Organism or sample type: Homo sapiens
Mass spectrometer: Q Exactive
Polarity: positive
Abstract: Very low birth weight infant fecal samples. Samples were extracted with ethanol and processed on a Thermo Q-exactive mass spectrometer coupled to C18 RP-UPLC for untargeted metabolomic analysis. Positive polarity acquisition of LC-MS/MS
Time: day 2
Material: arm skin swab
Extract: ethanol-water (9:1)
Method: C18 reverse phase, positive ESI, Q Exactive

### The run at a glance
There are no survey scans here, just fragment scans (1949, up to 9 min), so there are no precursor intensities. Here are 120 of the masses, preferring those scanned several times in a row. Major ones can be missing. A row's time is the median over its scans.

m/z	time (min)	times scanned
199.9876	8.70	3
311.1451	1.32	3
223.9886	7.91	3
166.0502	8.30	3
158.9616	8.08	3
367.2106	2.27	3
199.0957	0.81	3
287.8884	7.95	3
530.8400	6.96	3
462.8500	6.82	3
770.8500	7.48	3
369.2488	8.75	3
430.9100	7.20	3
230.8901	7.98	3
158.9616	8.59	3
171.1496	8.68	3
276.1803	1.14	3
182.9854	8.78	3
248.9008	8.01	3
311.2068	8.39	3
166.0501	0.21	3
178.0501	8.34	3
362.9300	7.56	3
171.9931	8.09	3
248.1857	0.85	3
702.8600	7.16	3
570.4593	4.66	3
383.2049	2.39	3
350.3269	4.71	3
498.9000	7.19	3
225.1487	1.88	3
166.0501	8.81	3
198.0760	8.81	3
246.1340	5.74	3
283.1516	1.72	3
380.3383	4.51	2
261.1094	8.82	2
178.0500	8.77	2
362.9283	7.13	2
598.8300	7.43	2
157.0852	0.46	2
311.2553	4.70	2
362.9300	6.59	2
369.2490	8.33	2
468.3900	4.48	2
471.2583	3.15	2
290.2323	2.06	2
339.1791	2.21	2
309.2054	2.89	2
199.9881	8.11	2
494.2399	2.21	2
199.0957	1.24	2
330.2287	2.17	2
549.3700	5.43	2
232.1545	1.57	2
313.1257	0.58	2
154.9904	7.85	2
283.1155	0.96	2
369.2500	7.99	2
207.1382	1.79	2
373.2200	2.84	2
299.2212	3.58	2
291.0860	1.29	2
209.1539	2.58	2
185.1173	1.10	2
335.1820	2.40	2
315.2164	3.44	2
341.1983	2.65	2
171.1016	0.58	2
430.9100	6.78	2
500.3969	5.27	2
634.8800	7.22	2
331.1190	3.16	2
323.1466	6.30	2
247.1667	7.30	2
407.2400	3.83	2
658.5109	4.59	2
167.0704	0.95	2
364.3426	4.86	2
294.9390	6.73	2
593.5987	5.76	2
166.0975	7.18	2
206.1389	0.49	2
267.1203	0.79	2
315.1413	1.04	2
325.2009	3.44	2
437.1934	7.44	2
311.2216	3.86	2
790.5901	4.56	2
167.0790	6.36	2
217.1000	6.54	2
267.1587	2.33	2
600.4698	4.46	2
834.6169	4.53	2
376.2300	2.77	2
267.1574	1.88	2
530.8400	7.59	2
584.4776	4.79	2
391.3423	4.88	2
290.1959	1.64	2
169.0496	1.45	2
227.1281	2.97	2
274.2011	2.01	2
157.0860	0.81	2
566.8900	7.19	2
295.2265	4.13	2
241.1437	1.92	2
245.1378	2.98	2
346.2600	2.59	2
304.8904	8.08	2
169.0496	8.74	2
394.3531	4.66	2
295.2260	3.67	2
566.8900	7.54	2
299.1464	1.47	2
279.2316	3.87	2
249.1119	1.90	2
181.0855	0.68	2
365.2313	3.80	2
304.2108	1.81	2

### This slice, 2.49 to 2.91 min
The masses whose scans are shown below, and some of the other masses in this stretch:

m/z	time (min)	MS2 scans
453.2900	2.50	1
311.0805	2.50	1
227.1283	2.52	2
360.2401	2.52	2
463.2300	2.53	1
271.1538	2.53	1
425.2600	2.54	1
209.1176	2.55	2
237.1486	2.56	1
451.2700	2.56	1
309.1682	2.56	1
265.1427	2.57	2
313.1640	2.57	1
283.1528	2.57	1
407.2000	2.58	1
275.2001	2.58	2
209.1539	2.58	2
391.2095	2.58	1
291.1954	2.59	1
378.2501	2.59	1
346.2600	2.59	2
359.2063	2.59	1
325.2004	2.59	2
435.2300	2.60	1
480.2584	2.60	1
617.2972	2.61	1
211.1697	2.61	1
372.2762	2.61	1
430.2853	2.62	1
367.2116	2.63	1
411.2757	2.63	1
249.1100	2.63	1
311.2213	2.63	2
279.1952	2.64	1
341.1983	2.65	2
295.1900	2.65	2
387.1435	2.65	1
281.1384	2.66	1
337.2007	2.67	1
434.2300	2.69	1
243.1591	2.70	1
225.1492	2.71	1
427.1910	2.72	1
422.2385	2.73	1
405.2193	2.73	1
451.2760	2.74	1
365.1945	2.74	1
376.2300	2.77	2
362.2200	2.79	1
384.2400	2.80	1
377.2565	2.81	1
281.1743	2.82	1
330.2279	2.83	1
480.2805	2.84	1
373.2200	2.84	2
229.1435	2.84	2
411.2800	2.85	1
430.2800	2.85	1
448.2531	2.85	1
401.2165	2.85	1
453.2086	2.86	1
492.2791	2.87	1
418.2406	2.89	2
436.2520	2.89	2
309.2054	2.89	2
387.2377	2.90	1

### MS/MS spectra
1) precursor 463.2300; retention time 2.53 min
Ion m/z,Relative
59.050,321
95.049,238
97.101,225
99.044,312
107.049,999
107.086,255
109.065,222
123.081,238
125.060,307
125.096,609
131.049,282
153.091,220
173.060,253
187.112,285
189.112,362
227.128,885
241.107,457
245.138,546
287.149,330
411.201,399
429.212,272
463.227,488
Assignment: Fragments with one fitting formula: 107.086 C8H11+, 97.101 C7H13+, 59.050 C3H7O+. Candidate ion formulas, none certain: C20H35N2O10+ 0.10. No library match.

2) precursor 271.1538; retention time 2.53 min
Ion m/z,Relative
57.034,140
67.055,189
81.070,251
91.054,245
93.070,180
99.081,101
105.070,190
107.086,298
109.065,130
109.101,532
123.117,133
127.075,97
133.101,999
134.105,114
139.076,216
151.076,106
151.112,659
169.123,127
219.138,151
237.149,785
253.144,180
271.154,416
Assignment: Ion formula probably C14H23O5+. A better scan would help confirm this.
Peak assignments: 57.034 C3H5O+ | 67.055 C5H7+ | 81.070 C6H9+ (loss of C8H14O5) | 91.054 C7H7+ (loss of C7H16O5) | 93.070 C7H9+ (loss of C7H14O5) | 99.081 C6H11O+ (loss of C8H12O4) | 105.070 C8H9+ (loss of C6H14O5) | 107.086 C8H11+ (loss of C6H12O5) | 109.065 C7H9O+ (loss of C7H14O4) | 109.101 C8H13+ (loss of C6H10O5) | 123.117 C9H15+ (loss of C5H8O5) | 127.075 C7H11O2+ (loss of C7H12O3) | 133.101 C10H13+ (loss of C4H10O5) | 139.076 C8H11O2+ (loss of C6H12O3) | 151.076 C9H11O2+ (loss of C5H12O3) | 151.112 C10H15O+ (loss of C4H8O4) | 169.123 C10H17O2+ (loss of C4H6O3) | 253.144 C14H21O4+ (loss of H2O) | 271.154 precursor

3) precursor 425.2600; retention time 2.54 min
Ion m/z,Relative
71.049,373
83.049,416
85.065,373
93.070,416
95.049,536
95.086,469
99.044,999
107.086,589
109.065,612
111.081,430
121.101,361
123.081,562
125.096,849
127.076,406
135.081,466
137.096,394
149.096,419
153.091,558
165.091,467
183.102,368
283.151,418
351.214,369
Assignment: Fragments with one fitting formula: 107.086 C8H11+, 95.086 C7H11+, 93.070 C7H9+. No formula scored well. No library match.

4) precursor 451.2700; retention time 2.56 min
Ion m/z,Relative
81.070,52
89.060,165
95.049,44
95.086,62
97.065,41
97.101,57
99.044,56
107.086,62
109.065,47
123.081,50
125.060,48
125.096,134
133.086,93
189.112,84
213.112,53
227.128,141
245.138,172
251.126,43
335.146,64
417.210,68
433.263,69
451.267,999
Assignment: Ion formula probably C25H39O7+. A better scan would help confirm this.
Peak assignments: 81.070 C6H9+ | 95.049 C6H7O+ | 95.086 C7H11+ | 97.065 C6H9O+ | 97.101 C7H13+ | 99.044 C5H7O2+ | 107.086 C8H11+ | 109.065 C7H9O+ | 125.060 C7H9O2+ | 189.112 C9H17O4+ | 213.112 C11H17O4+ | 227.128 C12H19O4+ | 245.138 C12H21O5+ | 451.267 precursor

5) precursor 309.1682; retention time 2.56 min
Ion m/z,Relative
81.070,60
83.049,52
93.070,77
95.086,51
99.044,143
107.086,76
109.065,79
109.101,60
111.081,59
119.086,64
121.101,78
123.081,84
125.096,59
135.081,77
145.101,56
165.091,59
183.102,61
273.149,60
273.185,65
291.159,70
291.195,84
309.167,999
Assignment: Losses from the precursor: H2O to 291.159, 2 H2O to 273.149. Fragments with one fitting formula: 145.101 C11H13+, 119.086 C9H11+, 109.101 C8H13+, 107.086 C8H11+, 95.086 C7H11+, 93.070 C7H9+, 81.070 C6H9+. No formula scored well. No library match.

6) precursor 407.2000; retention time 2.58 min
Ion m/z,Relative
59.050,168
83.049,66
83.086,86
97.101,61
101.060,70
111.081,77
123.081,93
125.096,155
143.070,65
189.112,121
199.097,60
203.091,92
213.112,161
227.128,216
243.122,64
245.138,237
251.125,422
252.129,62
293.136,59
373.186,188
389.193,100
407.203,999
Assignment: Fragments with one fitting formula: 97.101 C7H13+, 83.086 C6H11+, 59.050 C3H7O+. Candidate ion formulas, none certain: C17H31N2O9+ 0.24. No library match.

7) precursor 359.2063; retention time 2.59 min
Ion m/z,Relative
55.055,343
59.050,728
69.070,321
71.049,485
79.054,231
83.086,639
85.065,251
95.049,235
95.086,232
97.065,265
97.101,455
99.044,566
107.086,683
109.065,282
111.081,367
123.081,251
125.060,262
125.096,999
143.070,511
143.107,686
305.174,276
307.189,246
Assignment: C18H31O7+; most likely C18H30O7 as [M+H]+. No structure assigned.
Peak assignments: 55.055 C4H7+ | 59.050 C3H7O+ | 69.070 C5H9+ | 71.049 C4H7O+ | 79.054 C6H7+ | 83.086 C6H11+ | 85.065 C5H9O+ | 95.049 C6H7O+ | 95.086 C7H11+ | 97.065 C6H9O+ | 97.101 C7H13+ | 99.044 C5H7O2+ | 107.086 C8H11+ | 109.065 C7H9O+ | 111.081 C7H11O+ | 125.060 C7H9O2+ | 143.070 C7H11O3+ | 143.107 C8H15O2+ | 305.174 C18H25O4+ (loss of 3 H2O)

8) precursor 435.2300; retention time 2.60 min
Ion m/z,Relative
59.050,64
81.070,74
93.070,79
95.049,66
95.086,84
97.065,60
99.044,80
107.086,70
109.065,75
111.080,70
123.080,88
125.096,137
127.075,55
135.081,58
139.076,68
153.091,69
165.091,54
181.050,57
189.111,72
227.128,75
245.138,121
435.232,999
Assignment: Ion formula probably C26H36KO3+. Another ion of the same compound would help confirm this.
Peak assignments: 59.050 C3H7O+ | 81.070 C6H9+ | 93.070 C7H9+ | 95.049 C6H7O+ | 95.086 C7H11+ | 97.065 C6H9O+ | 99.044 C5H7O2+ | 107.086 C8H11+ | 109.065 C7H9O+ | 111.080 C7H11O+ | 127.075 C7H11O2+ | 139.076 C8H11O2+ | 153.091 C9H13O2+ | 165.091 C10H13O2+ | 435.232 precursor

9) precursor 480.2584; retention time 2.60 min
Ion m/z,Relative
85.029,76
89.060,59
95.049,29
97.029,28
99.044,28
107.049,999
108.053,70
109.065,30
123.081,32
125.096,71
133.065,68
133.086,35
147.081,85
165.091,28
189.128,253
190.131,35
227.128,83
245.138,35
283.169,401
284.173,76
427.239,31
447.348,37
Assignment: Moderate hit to 2-[1,7-bis(4-hydroxyphenyl)heptan-3-yloxy]-6-(hydroxymethyl)oxane-3,4,5-triol, OCC1OC(OC(CCCCc2ccc(O)cc2)CCc2ccc(O)cc2)C(O)C(O)C1O; C25H34O8 as [M+NH4]+. The formula is firmer than the structure. Belongs to Diarylheptanoids.
Peak assignments: 85.029 C4H5O2+ | 97.029 C5H5O2+ | 107.049 C7H7O+ | 133.065 C9H9O+ | 147.081 C10H11O+ | 189.128 C13H17O+ | 283.169 C19H23O2+ (loss of C6H15NO6)

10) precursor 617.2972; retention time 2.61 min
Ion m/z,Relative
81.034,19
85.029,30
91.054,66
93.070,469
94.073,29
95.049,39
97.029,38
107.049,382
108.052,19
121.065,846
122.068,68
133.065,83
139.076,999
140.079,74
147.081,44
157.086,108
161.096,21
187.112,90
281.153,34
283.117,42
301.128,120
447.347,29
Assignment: Ion formula probably C33H45O11+.
Peak assignments: 91.054 C7H7+ | 93.070 C7H9+ | 107.049 C7H7O+ | 121.065 C8H9O+ | 133.065 C9H9O+ | 139.076 C8H11O2+ | 147.081 C10H11O+ | 157.086 C8H13O3+ | 187.112 C13H15O+ | 283.117 C14H19O6+ | 301.128 C14H21O7+

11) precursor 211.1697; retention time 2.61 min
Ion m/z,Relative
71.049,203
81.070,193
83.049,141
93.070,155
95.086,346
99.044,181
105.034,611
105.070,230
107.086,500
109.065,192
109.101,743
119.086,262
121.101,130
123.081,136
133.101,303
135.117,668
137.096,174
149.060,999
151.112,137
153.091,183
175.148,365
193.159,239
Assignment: C13H23O2+; most likely C13H22O2 as [M+H]+. No structure assigned.
Peak assignments: 71.049 C4H7O+ (loss of C9H16O) | 81.070 C6H9+ (loss of C7H14O2) | 83.049 C5H7O+ (loss of C8H16O) | 93.070 C7H9+ (loss of C6H14O2) | 95.086 C7H11+ (loss of C6H12O2) | 99.044 C5H7O2+ (loss of C8H16) | 105.070 C8H9+ | 107.086 C8H11+ (loss of C5H12O2) | 109.065 C7H9O+ (loss of C6H14O) | 109.101 C8H13+ (loss of C5H10O2) | 133.101 C10H13+ | 135.117 C10H15+ (loss of C3H8O2) | 137.096 C9H13O+ (loss of C4H10O) | 151.112 C10H15O+ (loss of C3H8O) | 153.091 C9H13O2+ (loss of C4H10) | 175.148 C13H19+ (loss of 2 H2O) | 193.159 C13H21O+ (loss of H2O)

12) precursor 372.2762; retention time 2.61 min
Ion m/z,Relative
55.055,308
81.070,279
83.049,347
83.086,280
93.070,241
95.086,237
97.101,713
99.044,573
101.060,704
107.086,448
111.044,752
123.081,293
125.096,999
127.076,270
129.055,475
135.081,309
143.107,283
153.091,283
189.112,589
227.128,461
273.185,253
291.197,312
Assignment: C20H38NO5+; most likely C20H34O5 as [M+NH4]+. No structure assigned. A better scan would help confirm this.
Peak assignments: 55.055 C4H7+ | 81.070 C6H9+ | 83.049 C5H7O+ | 83.086 C6H11+ | 93.070 C7H9+ | 95.086 C7H11+ | 97.101 C7H13+ | 99.044 C5H7O2+ | 101.060 C5H9O2+ | 107.086 C8H11+ | 111.044 C6H7O2+ | 127.076 C7H11O2+ | 129.055 C6H9O3+ | 143.107 C8H15O2+ | 153.091 C9H13O2+ | 189.112 C9H17O4+ (loss of C11H21NO) | 227.128 C12H19O4+ (loss of C8H19NO) | 273.185 C18H25O2+ | 291.197 C18H27O3+

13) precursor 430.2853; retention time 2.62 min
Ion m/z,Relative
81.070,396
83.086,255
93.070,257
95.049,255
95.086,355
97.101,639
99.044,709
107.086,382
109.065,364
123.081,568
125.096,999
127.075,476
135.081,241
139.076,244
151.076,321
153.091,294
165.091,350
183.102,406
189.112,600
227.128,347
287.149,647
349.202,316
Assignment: Fragments with one fitting formula: 107.086 C8H11+, 97.101 C7H13+, 95.086 C7H11+, 93.070 C7H9+, 83.086 C6H11+, 81.070 C6H9+. No formula scored well. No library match.

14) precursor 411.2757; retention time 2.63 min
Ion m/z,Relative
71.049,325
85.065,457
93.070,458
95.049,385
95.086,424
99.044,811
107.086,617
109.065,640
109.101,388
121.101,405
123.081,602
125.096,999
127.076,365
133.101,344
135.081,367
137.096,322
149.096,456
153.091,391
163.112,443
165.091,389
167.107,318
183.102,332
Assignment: Fragments with one fitting formula: 133.101 C10H13+, 109.101 C8H13+, 107.086 C8H11+, 95.086 C7H11+, 93.070 C7H9+. Candidate ion formulas, none certain: C23H39O6+ 0.45. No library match. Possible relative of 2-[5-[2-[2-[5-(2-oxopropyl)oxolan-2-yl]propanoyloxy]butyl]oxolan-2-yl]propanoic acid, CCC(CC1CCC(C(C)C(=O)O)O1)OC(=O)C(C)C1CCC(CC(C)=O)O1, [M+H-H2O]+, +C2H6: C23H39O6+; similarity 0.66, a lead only.

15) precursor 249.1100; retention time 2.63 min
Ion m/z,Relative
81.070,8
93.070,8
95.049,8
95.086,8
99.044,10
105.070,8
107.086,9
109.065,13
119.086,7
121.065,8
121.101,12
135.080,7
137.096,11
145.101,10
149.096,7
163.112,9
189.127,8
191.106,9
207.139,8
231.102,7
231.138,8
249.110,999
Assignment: C12H18NaO4+; most likely C12H18O4 as [M+Na]+. No structure assigned. A better scan would help confirm this.
Peak assignments: 81.070 C6H9+ (loss of C6H9NaO4) | 93.070 C7H9+ (loss of C5H9NaO4) | 95.049 C6H7O+ (loss of C6H11NaO3) | 95.086 C7H11+ (loss of C5H7NaO4) | 99.044 C5H7O2+ (loss of C7H11NaO2) | 105.070 C8H9+ (loss of C4H9NaO4) | 107.086 C8H11+ (loss of C4H7NaO4) | 109.065 C7H9O+ (loss of C5H9NaO3) | 119.086 C9H11+ (loss of C3H7NaO4) | 121.065 C8H9O+ (loss of C4H9NaO3) | 137.096 C9H13O+ (loss of C3H5NaO3) | 145.101 C11H13+ | 149.096 C10H13O+ (loss of C2H5NaO3) | 163.112 C11H15O+ (loss of CH3NaO3) | 191.106 C12H15O2+ | 249.110 precursor

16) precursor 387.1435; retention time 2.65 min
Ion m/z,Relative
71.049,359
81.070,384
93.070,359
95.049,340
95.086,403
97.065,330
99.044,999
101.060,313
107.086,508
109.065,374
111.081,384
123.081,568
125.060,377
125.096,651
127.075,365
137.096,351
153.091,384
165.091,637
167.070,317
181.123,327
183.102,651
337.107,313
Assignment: Ion formula probably C21H23O7+.
Peak assignments: 71.049 C4H7O+ | 81.070 C6H9+ | 93.070 C7H9+ | 95.049 C6H7O+ | 95.086 C7H11+ | 97.065 C6H9O+ | 99.044 C5H7O2+ | 101.060 C5H9O2+ | 107.086 C8H11+ | 109.065 C7H9O+ | 111.081 C7H11O+ | 125.060 C7H9O2+ | 127.075 C7H11O2+ | 137.096 C9H13O+ | 153.091 C9H13O2+ | 165.091 C10H13O2+ | 167.070 C9H11O3+ | 181.123 C11H17O2+ | 183.102 C10H15O3+ | 337.107 C20H17O5+

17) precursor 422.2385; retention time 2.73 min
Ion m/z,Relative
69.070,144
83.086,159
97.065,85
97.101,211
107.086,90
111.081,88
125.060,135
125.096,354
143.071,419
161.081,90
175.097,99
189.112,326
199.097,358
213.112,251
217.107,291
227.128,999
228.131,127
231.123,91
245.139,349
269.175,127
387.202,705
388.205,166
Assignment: Ion formula probably C19H36NO9+.
Peak assignments: 69.070 C5H9+ | 83.086 C6H11+ | 97.065 C6H9O+ | 97.101 C7H13+ | 107.086 C8H11+ | 111.081 C7H11O+ | 125.060 C7H9O2+ | 143.071 C7H11O3+ | 161.081 C7H13O4+ | 175.097 C8H15O4+ | 189.112 C9H17O4+ | 199.097 C10H15O4+ | 213.112 C11H17O4+ | 217.107 C10H17O5+ | 227.128 C12H19O4+ (loss of C7H17NO5) | 231.123 C11H19O5+ (loss of C8H17NO4) | 245.139 C12H21O5+ (loss of C7H15NO4) | 269.175 C15H25O4+ (loss of C4H11NO5) | 387.202 C19H31O8+ (loss of H2O + NH3)

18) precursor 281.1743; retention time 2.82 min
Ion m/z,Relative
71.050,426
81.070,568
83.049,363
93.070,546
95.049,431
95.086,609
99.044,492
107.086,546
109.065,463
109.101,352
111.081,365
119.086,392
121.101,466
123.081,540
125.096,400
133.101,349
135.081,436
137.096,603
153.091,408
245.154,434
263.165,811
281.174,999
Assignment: The ion is C16H25O4+. A better scan would help confirm this.
Peak assignments: 71.050 C4H7O+ | 81.070 C6H9+ | 83.049 C5H7O+ (loss of C11H18O3) | 93.070 C7H9+ (loss of C9H16O4) | 95.049 C6H7O+ (loss of C10H18O3) | 95.086 C7H11+ (loss of C9H14O4) | 99.044 C5H7O2+ (loss of C11H18O2) | 107.086 C8H11+ (loss of C8H14O4) | 109.065 C7H9O+ (loss of C9H16O3) | 109.101 C8H13+ (loss of C8H12O4) | 111.081 C7H11O+ (loss of C9H14O3) | 119.086 C9H11+ (loss of C7H14O4) | 133.101 C10H13+ (loss of C6H12O4) | 137.096 C9H13O+ (loss of C7H12O3) | 153.091 C9H13O2+ (loss of C7H12O2) | 245.154 C16H21O2+ (loss of 2 H2O) | 263.165 C16H23O3+ (loss of H2O) | 281.174 precursor

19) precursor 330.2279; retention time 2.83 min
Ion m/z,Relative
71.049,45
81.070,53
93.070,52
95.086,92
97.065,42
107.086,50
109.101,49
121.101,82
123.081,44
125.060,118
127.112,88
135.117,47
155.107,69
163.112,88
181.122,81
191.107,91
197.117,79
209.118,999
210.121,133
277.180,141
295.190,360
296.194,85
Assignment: C17H32NO5+; most likely C17H28O5 as [M+NH4]+. No structure assigned. Much of the strong signal is not assigned to this ion.

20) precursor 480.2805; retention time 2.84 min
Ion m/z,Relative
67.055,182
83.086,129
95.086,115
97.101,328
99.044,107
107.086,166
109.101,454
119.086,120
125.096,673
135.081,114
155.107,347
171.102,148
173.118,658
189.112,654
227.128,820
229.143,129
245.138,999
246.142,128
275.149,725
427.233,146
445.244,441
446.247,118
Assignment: Ion formula probably C22H42NO10+.
Peak assignments: 67.055 C5H7+ | 83.086 C6H11+ | 95.086 C7H11+ | 97.101 C7H13+ | 99.044 C5H7O2+ | 107.086 C8H11+ | 109.101 C8H13+ | 119.086 C9H11+ | 155.107 C9H15O2+ | 171.102 C9H15O3+ | 173.118 C9H17O3+ | 189.112 C9H17O4+ | 227.128 C12H19O4+ | 229.143 C12H21O4+ | 245.138 C12H21O5+ | 275.149 C13H23O6+ | 427.233 C22H35O8+ (loss of 2 H2O + NH3) | 445.244 C22H37O9+ (loss of H2O + NH3)

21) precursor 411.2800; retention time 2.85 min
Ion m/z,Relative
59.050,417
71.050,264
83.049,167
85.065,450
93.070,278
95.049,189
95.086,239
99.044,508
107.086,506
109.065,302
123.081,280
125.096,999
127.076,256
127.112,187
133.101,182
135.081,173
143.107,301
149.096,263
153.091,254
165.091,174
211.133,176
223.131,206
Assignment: Fragments with one fitting formula: 133.101 C10H13+, 107.086 C8H11+, 95.086 C7H11+, 93.070 C7H9+, 59.050 C3H7O+. No formula scored well. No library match.

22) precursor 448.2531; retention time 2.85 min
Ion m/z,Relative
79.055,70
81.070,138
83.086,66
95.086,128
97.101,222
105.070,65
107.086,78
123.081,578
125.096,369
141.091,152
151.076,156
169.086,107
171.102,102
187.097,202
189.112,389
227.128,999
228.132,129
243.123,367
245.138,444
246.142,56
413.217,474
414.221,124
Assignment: Ion formula probably C21H38NO9+.
Peak assignments: 79.055 C6H7+ | 81.070 C6H9+ | 83.086 C6H11+ | 95.086 C7H11+ | 97.101 C7H13+ | 105.070 C8H9+ | 107.086 C8H11+ | 141.091 C8H13O2+ | 151.076 C9H11O2+ | 169.086 C9H13O3+ | 171.102 C9H15O3+ | 187.097 C9H15O4+ | 189.112 C9H17O4+ | 227.128 C12H19O4+ | 243.123 C12H19O5+ | 245.138 C12H21O5+ | 413.217 C21H33O8+ (loss of H2O + NH3)

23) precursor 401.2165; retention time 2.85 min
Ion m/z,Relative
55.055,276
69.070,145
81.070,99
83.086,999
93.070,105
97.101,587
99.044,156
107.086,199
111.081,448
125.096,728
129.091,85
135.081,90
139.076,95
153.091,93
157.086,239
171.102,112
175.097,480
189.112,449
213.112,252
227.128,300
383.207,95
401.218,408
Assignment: Ion formula probably C20H33O8+.
Peak assignments: 55.055 C4H7+ | 69.070 C5H9+ | 81.070 C6H9+ | 83.086 C6H11+ | 93.070 C7H9+ | 97.101 C7H13+ | 99.044 C5H7O2+ | 107.086 C8H11+ | 111.081 C7H11O+ | 129.091 C7H13O2+ | 139.076 C8H11O2+ | 153.091 C9H13O2+ | 157.086 C8H13O3+ | 171.102 C9H15O3+ | 175.097 C8H15O4+ | 189.112 C9H17O4+ | 213.112 C11H17O4+ (loss of C9H16O4) | 227.128 C12H19O4+ (loss of C8H14O4) | 383.207 C20H31O7+ (loss of H2O) | 401.218 precursor

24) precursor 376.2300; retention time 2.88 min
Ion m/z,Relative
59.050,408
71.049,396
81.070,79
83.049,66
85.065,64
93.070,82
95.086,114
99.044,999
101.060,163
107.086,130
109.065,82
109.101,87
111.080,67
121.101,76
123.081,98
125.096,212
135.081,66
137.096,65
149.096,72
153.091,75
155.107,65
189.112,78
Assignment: C18H34NO7+; most likely C18H30O7 as [M+NH4]+. No structure assigned. A better scan would help confirm this.
Peak assignments: 59.050 C3H7O+ | 71.049 C4H7O+ | 81.070 C6H9+ | 83.049 C5H7O+ | 85.065 C5H9O+ | 93.070 C7H9+ | 95.086 C7H11+ | 99.044 C5H7O2+ | 101.060 C5H9O2+ | 107.086 C8H11+ | 109.065 C7H9O+ | 109.101 C8H13+ | 111.080 C7H11O+ | 137.096 C9H13O+ | 149.096 C10H13O+ | 153.091 C9H13O2+ | 155.107 C9H15O2+ | 189.112 C9H17O4+ (loss of C9H17NO3)

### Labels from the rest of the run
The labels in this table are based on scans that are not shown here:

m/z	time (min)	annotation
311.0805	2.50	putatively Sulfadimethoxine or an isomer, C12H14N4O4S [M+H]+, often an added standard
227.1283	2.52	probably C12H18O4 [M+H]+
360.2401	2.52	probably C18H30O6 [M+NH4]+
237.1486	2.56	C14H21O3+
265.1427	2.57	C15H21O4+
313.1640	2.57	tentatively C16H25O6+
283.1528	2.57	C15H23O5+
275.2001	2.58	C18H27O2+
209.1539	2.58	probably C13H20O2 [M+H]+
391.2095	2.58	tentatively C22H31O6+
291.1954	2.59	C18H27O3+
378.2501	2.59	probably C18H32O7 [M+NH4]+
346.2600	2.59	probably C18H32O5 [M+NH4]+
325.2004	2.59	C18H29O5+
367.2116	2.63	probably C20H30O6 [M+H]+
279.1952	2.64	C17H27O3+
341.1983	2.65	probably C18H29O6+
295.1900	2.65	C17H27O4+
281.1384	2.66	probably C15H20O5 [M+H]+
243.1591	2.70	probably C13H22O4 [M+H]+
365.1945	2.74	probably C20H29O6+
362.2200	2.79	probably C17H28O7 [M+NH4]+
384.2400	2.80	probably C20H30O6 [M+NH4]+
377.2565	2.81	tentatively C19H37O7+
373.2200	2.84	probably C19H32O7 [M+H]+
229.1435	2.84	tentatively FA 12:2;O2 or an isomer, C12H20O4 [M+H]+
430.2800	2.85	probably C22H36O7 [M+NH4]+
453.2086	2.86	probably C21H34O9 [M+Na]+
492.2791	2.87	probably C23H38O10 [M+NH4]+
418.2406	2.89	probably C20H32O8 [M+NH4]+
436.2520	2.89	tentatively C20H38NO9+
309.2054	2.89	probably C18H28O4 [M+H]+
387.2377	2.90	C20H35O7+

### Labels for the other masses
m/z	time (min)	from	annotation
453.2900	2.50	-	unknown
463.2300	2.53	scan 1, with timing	probably [M+H]+ of the molecule that gives 480.2584 (C25H34O8)
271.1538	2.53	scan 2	tentatively C14H23O5+
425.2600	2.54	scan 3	unknown
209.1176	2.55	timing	probably [M+H-H2O]+ of the molecule that gives 227.1283 (C12H18O4)
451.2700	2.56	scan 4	tentatively C25H39O7+
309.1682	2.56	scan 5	unknown
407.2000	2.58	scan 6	unknown
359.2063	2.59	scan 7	probably C18H30O7 [M+H]+
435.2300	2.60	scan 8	tentatively C26H36KO3+
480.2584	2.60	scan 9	tentatively 2-[1,7-bis(4-hydroxyphenyl)heptan-3-yloxy]-6-(hydroxymethyl)oxane-3,4,5-triol or an isomer, C25H34O8 [M+NH4]+
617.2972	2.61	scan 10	tentatively C33H45O11+
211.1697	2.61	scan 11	probably C13H22O2 [M+H]+
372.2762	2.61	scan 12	probably C20H34O5 [M+NH4]+
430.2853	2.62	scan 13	unknown
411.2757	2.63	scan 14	unknown
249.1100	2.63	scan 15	probably C12H18O4 [M+Na]+
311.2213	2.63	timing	probably [M+H-H2O]+ of the molecule that gives 346.2600 (C18H32O5)
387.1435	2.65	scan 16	tentatively C21H23O7+
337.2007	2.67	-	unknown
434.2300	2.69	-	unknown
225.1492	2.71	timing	probably [M+H-H2O]+ of the molecule that gives 243.1591 (C13H22O4)
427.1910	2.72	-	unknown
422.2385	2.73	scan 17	tentatively C19H36NO9+
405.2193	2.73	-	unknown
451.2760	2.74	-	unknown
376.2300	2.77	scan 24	probably C18H30O7 [M+NH4]+
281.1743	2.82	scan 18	probably C16H25O4+
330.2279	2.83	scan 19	probably C17H28O5 [M+NH4]+ (the spectrum may be mixed)
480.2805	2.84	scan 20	tentatively C22H42NO10+
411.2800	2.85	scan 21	unknown
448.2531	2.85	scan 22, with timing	probably [M+NH4]+ of the molecule that gives 453.2086 (C21H34O9)
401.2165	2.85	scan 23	tentatively C20H33O8+

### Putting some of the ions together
- At 2.52 min, 2 masses probably come from one molecule, C12H18O4: 227.1283 [M+H]+ and 209.1176 [M+H-H2O]+.
- At 2.59 min, 2 masses probably come from one molecule, C18H32O5: 346.2600 [M+NH4]+ and 311.2213 [M+H-H2O]+.
- At 2.60 min, 2 masses probably come from one molecule, tentatively 2-[1,7-bis(4-hydroxyphenyl)heptan-3-yloxy]-6-(hydroxymethyl)oxane-3,4,5-triol or an isomer (C25H34O8): 480.2584 [M+NH4]+ and 463.2300 [M+H]+.
- At 2.70 min, 2 masses probably come from one molecule, C13H22O4: 243.1591 [M+H]+ and 225.1492 [M+H-H2O]+.
- At 2.86 min, 2 masses probably come from one molecule, C21H34O9: 453.2086 [M+Na]+ and 448.2531 [M+NH4]+.